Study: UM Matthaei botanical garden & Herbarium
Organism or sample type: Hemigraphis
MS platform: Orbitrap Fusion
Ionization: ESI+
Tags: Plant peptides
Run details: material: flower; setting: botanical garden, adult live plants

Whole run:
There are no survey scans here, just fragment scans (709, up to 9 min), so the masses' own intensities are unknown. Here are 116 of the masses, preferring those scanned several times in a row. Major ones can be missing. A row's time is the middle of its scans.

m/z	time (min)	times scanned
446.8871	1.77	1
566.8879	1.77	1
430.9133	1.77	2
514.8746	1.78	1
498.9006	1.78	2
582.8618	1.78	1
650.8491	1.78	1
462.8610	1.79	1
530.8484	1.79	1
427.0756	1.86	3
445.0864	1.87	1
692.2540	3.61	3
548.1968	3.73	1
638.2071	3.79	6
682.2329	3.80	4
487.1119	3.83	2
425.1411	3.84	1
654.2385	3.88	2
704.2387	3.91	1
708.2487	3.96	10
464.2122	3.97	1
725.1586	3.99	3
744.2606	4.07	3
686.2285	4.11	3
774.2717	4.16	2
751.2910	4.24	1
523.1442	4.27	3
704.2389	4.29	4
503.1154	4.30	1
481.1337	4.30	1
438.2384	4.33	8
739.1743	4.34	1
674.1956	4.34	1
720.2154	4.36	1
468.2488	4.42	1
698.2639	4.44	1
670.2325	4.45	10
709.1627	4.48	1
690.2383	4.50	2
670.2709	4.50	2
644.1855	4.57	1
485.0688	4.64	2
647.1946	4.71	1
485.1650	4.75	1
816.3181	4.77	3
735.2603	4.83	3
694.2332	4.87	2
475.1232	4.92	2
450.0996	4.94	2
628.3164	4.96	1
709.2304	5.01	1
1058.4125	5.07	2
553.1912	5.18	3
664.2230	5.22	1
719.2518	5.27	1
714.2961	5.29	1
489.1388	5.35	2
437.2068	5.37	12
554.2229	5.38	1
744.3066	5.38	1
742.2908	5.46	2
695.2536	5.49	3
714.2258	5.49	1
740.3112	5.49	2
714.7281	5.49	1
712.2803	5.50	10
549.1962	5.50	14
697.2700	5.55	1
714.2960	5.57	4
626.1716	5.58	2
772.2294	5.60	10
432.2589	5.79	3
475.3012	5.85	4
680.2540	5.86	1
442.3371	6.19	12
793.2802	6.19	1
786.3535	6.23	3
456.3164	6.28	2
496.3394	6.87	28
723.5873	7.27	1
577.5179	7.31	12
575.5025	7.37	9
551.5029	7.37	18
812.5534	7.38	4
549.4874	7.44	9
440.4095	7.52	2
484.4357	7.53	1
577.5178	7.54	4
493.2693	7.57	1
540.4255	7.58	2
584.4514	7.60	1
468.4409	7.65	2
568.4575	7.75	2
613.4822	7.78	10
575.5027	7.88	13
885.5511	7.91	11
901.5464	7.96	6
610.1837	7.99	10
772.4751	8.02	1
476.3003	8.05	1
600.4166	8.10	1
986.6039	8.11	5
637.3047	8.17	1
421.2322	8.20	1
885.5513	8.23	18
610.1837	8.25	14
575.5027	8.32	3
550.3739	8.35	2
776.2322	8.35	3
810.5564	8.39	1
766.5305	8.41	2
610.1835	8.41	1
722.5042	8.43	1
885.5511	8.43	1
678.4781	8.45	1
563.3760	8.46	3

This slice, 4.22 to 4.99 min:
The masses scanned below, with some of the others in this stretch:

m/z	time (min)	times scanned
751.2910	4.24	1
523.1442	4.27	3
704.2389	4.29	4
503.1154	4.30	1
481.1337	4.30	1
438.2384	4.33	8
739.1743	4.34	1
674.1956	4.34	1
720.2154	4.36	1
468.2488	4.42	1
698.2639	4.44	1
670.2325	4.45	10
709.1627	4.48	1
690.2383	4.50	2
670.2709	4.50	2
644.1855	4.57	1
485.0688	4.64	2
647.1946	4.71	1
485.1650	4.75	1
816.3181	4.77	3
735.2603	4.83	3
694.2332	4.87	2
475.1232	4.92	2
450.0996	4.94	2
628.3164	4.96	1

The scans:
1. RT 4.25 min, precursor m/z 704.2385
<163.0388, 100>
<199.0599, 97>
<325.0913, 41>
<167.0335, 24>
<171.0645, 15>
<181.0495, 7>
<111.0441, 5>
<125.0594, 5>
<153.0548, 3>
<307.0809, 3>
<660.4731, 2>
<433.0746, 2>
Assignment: Ion C30H42NO18+, likely [M+NH4]+ of C30H38O18; structure open.
Peak assignments:
- 111.0441: C6H7O2+
- 125.0594: C7H9O2+
- 167.0335: C8H7O4+
- 171.0645: C8H11O4+
- 181.0495: C9H9O4+
- 199.0599: C9H11O5+
- 325.0913: C15H17O8+

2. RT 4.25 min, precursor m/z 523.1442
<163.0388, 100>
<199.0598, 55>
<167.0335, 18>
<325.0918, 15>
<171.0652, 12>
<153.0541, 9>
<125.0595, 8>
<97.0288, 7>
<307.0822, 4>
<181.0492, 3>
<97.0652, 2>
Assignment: Ion C24H27O13+, likely [M+H]+ of C24H26O13; structure open.
Peak assignments:
- 97.0288: C5H5O2+
- 125.0595: C7H9O2+
- 153.0541: C8H9O3+
- 167.0335: C8H7O4+
- 171.0652: C8H11O4+
- 199.0598: C9H11O5+
- 325.0918: C15H17O8+

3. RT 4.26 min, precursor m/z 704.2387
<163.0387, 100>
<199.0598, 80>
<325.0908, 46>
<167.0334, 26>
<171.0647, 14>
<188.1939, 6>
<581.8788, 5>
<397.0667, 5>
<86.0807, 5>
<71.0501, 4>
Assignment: Ion C30H42NO18+, likely [M+NH4]+ of C30H38O18; structure open.
Peak assignments:
- 71.0501: C4H7O+
- 167.0334: C8H7O4+
- 171.0647: C8H11O4+
- 199.0598: C9H11O5+
- 325.0908: C15H17O8+

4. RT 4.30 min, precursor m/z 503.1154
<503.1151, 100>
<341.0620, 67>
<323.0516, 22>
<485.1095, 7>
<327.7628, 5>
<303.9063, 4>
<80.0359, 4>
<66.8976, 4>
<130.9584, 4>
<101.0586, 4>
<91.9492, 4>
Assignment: Ion C22H24NaO12+, likely [M+Na]+ of C22H24O12; structure open. This ion alone may not settle the call.
Peak assignments:
- 323.0516: C16H12NaO6+
- 341.0620: C16H14NaO7+
- 503.1151: C22H24NaO12+ (precursor)

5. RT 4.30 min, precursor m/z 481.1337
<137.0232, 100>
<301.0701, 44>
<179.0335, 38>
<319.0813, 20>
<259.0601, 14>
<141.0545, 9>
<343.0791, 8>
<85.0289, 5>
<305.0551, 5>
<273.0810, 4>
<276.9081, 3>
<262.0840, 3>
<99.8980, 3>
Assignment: Comes out with scan 4, and together they fit one molecule, C22H24O12, as [M+Na]+ there and [M+H]+ here. So this ion is probably C22H25O12+.
Peak assignments:
- 85.0289: C4H5O2+
- 137.0232: C7H5O3+
- 141.0545: C7H9O3+
- 179.0335: C9H7O4+
- 259.0601: C14H11O5+
- 273.0810: C8H17O10+
- 301.0701: C16H13O6+
- 319.0813: C16H15O7+

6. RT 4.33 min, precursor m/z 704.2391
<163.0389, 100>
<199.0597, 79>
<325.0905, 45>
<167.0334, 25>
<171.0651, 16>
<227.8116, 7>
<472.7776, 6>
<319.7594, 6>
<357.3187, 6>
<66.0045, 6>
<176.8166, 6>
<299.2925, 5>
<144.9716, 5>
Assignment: Ion C30H42NO18+, likely [M+NH4]+ of C30H38O18; structure open.
Peak assignments:
- 167.0334: C8H7O4+
- 171.0651: C8H11O4+
- 199.0597: C9H11O5+
- 325.0905: C15H17O8+

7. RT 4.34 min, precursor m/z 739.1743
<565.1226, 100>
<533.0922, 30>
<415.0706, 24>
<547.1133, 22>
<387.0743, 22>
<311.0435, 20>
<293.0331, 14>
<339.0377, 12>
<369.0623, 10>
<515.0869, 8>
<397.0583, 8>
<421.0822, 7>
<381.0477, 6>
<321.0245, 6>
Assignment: Precursor loses C12H20O10 to 415.0706.

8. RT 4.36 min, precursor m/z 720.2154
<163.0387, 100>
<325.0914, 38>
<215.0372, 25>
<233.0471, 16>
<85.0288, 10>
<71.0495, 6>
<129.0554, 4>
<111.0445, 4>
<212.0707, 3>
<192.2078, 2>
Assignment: Small ions: 85.0288 C4H5O2+, 71.0495 C4H7O+. Formula candidates: C33H38NO17+, score 0.40.

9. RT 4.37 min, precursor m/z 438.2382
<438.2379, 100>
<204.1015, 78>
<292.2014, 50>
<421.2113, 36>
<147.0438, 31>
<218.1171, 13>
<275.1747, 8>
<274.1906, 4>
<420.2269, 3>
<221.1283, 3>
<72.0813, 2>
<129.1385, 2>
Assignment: The ion is C25H32N3O4+.
Peak assignments:
- 147.0438: C9H7O2+
- 204.1015: C12H14NO2+
- 218.1171: C13H16NO2+
- 274.1906: C16H24N3O+
- 275.1747: C16H23N2O2+
- 292.2014: C16H26N3O2+
- 421.2113: C25H29N2O4+
- 438.2379: C25H32N3O4+ (precursor)

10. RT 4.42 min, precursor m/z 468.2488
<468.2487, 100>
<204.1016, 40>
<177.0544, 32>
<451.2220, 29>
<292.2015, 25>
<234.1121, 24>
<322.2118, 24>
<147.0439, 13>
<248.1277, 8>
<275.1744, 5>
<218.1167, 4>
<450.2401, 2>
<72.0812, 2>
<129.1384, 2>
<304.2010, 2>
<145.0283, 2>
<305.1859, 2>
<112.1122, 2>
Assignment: The ion is C26H34N3O5+.
Peak assignments:
- 72.0812: C4H10N+
- 129.1384: C7H17N2+
- 145.0283: C9H5O2+
- 147.0439: C9H7O2+
- 177.0544: C10H9O3+
- 204.1016: C12H14NO2+
- 218.1167: C13H16NO2+
- 234.1121: C13H16NO3+
- 248.1277: C14H18NO3+
- 275.1744: C16H23N2O2+
- 292.2015: C16H26N3O2+
- 304.2010: C17H26N3O2+
- 305.1859: C17H25N2O3+
- 322.2118: C17H28N3O3+
- 450.2401: C26H32N3O4+
- 451.2220: C26H31N2O5+
- 468.2487: C26H34N3O5+ (precursor)

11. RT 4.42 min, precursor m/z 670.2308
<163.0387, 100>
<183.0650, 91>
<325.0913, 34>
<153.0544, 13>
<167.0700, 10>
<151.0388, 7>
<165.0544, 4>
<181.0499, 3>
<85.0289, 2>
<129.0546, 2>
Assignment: Ion C30H40NO16+, likely [M+NH4]+ of C30H36O16; structure open. A better scan would help confirm this.
Peak assignments:
- 151.0388: C8H7O3+
- 153.0544: C8H9O3+
- 165.0544: C9H9O3+
- 167.0700: C9H11O3+
- 183.0650: C9H11O4+
- 325.0913: C15H17O8+

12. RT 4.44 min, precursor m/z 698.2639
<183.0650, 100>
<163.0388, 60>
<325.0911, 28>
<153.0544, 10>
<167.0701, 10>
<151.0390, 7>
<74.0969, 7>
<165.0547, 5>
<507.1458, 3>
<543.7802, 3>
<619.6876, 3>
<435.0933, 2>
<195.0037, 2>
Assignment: Small ions: 74.0969 C4H12N+. Formula candidates: C32H44NO16+, score 0.46.

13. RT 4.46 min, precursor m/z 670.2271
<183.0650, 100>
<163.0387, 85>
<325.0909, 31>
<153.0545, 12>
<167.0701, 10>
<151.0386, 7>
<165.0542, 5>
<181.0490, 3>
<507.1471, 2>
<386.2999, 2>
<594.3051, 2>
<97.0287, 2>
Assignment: Formula candidates: C37H36NO11+, score 0.31.

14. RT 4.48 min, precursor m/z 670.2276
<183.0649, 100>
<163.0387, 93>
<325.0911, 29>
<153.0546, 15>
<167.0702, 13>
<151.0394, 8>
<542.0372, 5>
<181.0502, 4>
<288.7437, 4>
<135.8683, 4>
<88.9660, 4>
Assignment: Formula candidates: C37H36NO11+, score 0.55. Assuming C37H36NO11+: peaks explained: 325.0911 C15H17O8+, 183.0649 C9H11O4+, 181.0502 C9H9O4+, 167.0702 C9H11O3+, 153.0546 C8H9O3+, 151.0394 C8H7O3+.

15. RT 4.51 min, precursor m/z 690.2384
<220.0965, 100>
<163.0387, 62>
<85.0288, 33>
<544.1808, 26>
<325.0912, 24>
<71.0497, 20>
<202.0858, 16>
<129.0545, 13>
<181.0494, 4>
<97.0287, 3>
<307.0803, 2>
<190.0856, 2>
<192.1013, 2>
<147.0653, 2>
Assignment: Ion C33H40NO15+, likely [M+H]+ of C33H39NO15; structure open.
Peak assignments:
- 71.0497: C4H7O+
- 85.0288: C4H5O2+
- 129.0545: C6H9O3+
- 181.0494: C9H9O4+
- 202.0858: C12H12NO2+
- 220.0965: C12H14NO3+
- 325.0912: C15H17O8+
- 544.1808: C27H30NO11+

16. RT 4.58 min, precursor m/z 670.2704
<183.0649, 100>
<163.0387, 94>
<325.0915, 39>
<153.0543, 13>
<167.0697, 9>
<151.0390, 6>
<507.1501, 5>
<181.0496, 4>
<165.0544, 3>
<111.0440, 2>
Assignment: Ion formula probably C31H44NO15+.
Peak assignments:
- 151.0390: C8H7O3+
- 153.0543: C8H9O3+
- 167.0697: C9H11O3+
- 183.0649: C9H11O4+
- 325.0915: C15H17O8+
- 507.1501: C24H27O12+

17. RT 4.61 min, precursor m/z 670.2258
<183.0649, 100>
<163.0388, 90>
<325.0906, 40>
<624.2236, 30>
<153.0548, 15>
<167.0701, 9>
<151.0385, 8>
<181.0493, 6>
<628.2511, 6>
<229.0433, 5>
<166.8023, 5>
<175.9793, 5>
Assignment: Small ions: 153.0548 C8H9O3+. Formula candidates: C35H37NNaO11+, score 0.14; C30H41NO14P+, score 0.11.

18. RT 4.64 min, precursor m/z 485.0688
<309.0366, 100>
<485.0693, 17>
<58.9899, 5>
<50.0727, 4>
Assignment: Ion formula probably C21H18NaO12+.
Peak assignments:
- 309.0366: C15H10NaO6+
- 485.0693: C21H18NaO12+ (precursor)

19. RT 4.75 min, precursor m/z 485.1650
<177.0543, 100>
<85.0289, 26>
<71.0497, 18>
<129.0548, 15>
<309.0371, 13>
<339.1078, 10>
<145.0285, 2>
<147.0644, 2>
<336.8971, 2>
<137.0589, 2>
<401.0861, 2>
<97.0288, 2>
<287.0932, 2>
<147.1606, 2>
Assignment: The ion is C22H29O12+.
Peak assignments:
- 71.0497: C4H7O+
- 85.0289: C4H5O2+
- 129.0548: C6H9O3+
- 177.0543: C10H9O3+
- 339.1078: C16H19O8+

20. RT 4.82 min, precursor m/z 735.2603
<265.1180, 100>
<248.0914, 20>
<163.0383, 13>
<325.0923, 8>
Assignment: Formula candidates: C34H43N2O16+, score 0.20.

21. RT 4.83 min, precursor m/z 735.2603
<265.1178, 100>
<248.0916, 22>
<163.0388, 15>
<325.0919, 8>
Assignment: Formula candidates: C34H43N2O16+, score 0.27.

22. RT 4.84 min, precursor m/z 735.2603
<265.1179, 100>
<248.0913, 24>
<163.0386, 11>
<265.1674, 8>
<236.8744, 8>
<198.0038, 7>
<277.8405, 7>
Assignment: Formula candidates: C34H43N2O16+, score 0.13.

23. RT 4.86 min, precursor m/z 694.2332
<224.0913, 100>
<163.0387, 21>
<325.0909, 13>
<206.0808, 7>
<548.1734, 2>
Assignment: Ion formula probably C30H41NNaO16+. This ion alone may not settle the call.
Peak assignments:
- 206.0808: C11H12NO3+
- 224.0913: C11H14NO4+

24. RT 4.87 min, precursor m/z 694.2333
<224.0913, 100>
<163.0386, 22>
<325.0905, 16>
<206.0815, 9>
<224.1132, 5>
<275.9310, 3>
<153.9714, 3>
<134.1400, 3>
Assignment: Ion formula probably C30H41NNaO16+. This ion alone may not settle the call.
Peak assignments:
- 206.0815: C11H12NO3+
- 224.0913: C11H14NO4+
- 224.1132: C8H18NO6+

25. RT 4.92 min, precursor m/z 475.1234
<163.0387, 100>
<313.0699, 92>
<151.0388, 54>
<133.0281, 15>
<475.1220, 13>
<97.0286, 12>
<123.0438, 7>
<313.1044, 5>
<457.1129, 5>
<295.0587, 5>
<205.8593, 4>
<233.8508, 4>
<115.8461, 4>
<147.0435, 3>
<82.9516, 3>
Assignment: Ion formula probably C23H23O11+.
Peak assignments:
- 97.0286: C5H5O2+
- 123.0438: C7H7O2+
- 133.0281: C8H5O2+
- 151.0388: C8H7O3+
- 313.0699: C17H13O6+
- 457.1129: C23H21O10+
- 475.1220: C23H23O11+ (precursor)

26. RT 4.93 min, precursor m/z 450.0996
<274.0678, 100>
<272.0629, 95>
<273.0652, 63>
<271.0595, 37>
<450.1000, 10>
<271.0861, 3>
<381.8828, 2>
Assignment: Precursor loses C6H8O6 to 274.0678. Formula candidates: C16H24N3O8S2+, score 0.22.

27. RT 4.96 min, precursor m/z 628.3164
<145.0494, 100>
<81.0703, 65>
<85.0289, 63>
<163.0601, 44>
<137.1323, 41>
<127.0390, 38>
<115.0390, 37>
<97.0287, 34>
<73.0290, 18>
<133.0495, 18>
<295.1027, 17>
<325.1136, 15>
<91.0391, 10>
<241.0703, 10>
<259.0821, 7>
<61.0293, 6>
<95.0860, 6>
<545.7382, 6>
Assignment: Ion C27H50NO15+, likely [M+NH4]+ of C27H46O15; structure open.
Peak assignments:
- 61.0293: C2H5O2+
- 73.0290: C3H5O2+
- 81.0703: C6H9+
- 85.0289: C4H5O2+
- 91.0391: C3H7O3+
- 95.0860: C7H11+
- 97.0287: C5H5O2+
- 115.0390: C5H7O3+
- 127.0390: C6H7O3+
- 133.0495: C5H9O4+
- 137.1323: C10H17+
- 145.0494: C6H9O4+
- 163.0601: C6H11O5+
- 241.0703: C11H13O6+
- 259.0821: C11H15O7+
- 295.1027: C11H19O9+
- 325.1136: C12H21O10+

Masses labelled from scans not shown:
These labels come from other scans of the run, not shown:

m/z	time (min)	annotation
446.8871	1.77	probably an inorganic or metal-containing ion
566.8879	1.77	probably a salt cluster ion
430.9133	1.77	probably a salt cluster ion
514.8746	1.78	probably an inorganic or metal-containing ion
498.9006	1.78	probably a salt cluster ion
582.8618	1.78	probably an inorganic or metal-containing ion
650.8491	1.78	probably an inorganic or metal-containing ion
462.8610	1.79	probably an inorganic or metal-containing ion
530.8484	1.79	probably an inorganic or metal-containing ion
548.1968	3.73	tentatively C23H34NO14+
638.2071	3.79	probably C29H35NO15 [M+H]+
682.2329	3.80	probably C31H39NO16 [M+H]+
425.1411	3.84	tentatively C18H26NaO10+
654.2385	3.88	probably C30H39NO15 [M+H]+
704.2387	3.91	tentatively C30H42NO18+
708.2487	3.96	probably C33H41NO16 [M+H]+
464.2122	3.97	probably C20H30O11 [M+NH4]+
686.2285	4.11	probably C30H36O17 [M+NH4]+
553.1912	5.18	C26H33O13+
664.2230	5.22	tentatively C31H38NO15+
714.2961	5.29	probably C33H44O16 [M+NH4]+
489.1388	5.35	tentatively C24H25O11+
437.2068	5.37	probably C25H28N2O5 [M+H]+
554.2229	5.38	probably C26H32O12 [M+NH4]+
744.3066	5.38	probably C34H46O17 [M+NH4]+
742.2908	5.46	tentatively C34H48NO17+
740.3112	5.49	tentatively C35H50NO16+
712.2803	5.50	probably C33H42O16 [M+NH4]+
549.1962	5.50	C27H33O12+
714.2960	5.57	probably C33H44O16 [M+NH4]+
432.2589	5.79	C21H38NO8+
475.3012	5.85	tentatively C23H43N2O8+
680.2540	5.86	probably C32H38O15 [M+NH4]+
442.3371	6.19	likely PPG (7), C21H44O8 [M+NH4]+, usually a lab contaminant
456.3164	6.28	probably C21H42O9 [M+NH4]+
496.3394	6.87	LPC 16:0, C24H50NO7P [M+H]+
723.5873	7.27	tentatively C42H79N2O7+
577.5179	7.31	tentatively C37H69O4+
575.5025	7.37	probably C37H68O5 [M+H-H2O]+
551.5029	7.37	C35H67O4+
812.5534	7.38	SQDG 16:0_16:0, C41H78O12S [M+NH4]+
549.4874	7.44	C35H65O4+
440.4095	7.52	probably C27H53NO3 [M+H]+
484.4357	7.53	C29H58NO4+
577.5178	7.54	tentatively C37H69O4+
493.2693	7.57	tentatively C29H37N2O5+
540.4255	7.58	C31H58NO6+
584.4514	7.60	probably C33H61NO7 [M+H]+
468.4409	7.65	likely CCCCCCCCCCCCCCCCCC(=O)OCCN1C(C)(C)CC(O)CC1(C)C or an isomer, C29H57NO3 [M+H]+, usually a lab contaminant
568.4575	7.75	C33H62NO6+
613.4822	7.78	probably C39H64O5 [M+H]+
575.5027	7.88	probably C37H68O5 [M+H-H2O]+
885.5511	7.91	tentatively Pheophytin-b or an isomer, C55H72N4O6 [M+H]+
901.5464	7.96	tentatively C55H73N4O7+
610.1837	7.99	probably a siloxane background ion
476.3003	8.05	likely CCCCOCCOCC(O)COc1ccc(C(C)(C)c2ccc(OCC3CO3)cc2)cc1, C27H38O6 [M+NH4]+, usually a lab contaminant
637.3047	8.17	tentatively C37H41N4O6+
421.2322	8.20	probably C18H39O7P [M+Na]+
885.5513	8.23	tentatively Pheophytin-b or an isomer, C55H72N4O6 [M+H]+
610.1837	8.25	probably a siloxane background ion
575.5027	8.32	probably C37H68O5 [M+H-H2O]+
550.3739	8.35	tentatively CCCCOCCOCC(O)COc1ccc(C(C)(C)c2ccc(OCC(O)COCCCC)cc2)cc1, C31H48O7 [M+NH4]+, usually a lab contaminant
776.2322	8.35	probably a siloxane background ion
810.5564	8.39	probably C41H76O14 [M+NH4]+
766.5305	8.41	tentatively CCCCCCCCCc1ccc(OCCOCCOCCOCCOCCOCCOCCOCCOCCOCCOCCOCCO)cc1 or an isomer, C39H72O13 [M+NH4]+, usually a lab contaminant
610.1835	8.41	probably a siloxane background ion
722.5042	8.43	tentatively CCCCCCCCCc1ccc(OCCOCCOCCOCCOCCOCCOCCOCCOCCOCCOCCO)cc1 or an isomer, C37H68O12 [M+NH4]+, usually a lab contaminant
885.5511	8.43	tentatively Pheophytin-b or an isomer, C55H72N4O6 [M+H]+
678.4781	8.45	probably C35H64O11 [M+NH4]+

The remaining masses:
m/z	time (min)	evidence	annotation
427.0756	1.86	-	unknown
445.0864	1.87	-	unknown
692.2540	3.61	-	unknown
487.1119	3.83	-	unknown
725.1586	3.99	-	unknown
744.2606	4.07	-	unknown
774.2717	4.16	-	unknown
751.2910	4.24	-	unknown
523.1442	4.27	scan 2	probably C24H26O13 [M+H]+
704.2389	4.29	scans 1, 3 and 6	probably C30H38O18 [M+NH4]+
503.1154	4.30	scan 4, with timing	probably [M+Na]+ of the molecule that gives 481.1337 (C22H24O12)
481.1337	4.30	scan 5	probably C22H24O12 [M+H]+
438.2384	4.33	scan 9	C25H32N3O4+
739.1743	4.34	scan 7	unknown
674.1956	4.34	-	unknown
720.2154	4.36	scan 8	unknown
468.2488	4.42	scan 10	C26H34N3O5+
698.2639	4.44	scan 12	unknown
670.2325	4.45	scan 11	probably C30H36O16 [M+NH4]+
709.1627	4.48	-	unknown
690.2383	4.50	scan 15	probably C33H39NO15 [M+H]+
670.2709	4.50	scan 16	tentatively C31H44NO15+
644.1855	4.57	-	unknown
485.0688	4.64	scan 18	tentatively C21H18NaO12+
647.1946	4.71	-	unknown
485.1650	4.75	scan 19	C22H29O12+
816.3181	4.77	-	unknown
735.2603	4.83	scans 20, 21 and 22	unknown
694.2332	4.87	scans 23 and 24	tentatively C30H41NNaO16+
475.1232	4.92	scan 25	tentatively C23H23O11+
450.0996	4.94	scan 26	unknown
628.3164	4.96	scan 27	probably C27H46O15 [M+NH4]+
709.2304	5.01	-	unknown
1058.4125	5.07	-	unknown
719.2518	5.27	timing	probably [M+Na]+ of the molecule that gives 714.2961 (C33H44O16)
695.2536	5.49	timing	probably [M+H]+ of the molecule that gives 712.2803 (C33H42O16)
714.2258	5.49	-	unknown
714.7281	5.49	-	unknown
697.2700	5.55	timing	probably [M+H]+ of the molecule that gives 714.2960 (C33H44O16)
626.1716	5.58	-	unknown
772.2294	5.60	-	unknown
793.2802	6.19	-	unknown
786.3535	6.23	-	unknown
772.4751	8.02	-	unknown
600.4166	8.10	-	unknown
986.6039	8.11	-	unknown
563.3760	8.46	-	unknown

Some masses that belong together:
- At 4.30 min, 2 masses probably come from one molecule, C22H24O12: 481.1337 [M+H]+ and 503.1154 [M+Na]+.
- At 5.29 min, 2 masses probably come from one molecule, C33H44O16: 714.2961 [M+NH4]+ and 719.2518 [M+Na]+.
- At 5.50 min, 2 masses probably come from one molecule, C33H42O16: 712.2803 [M+NH4]+ and 695.2536 [M+H]+.
- At 5.57 min, 2 masses probably come from one molecule, C33H44O16: 714.2960 [M+NH4]+ and 697.2700 [M+H]+.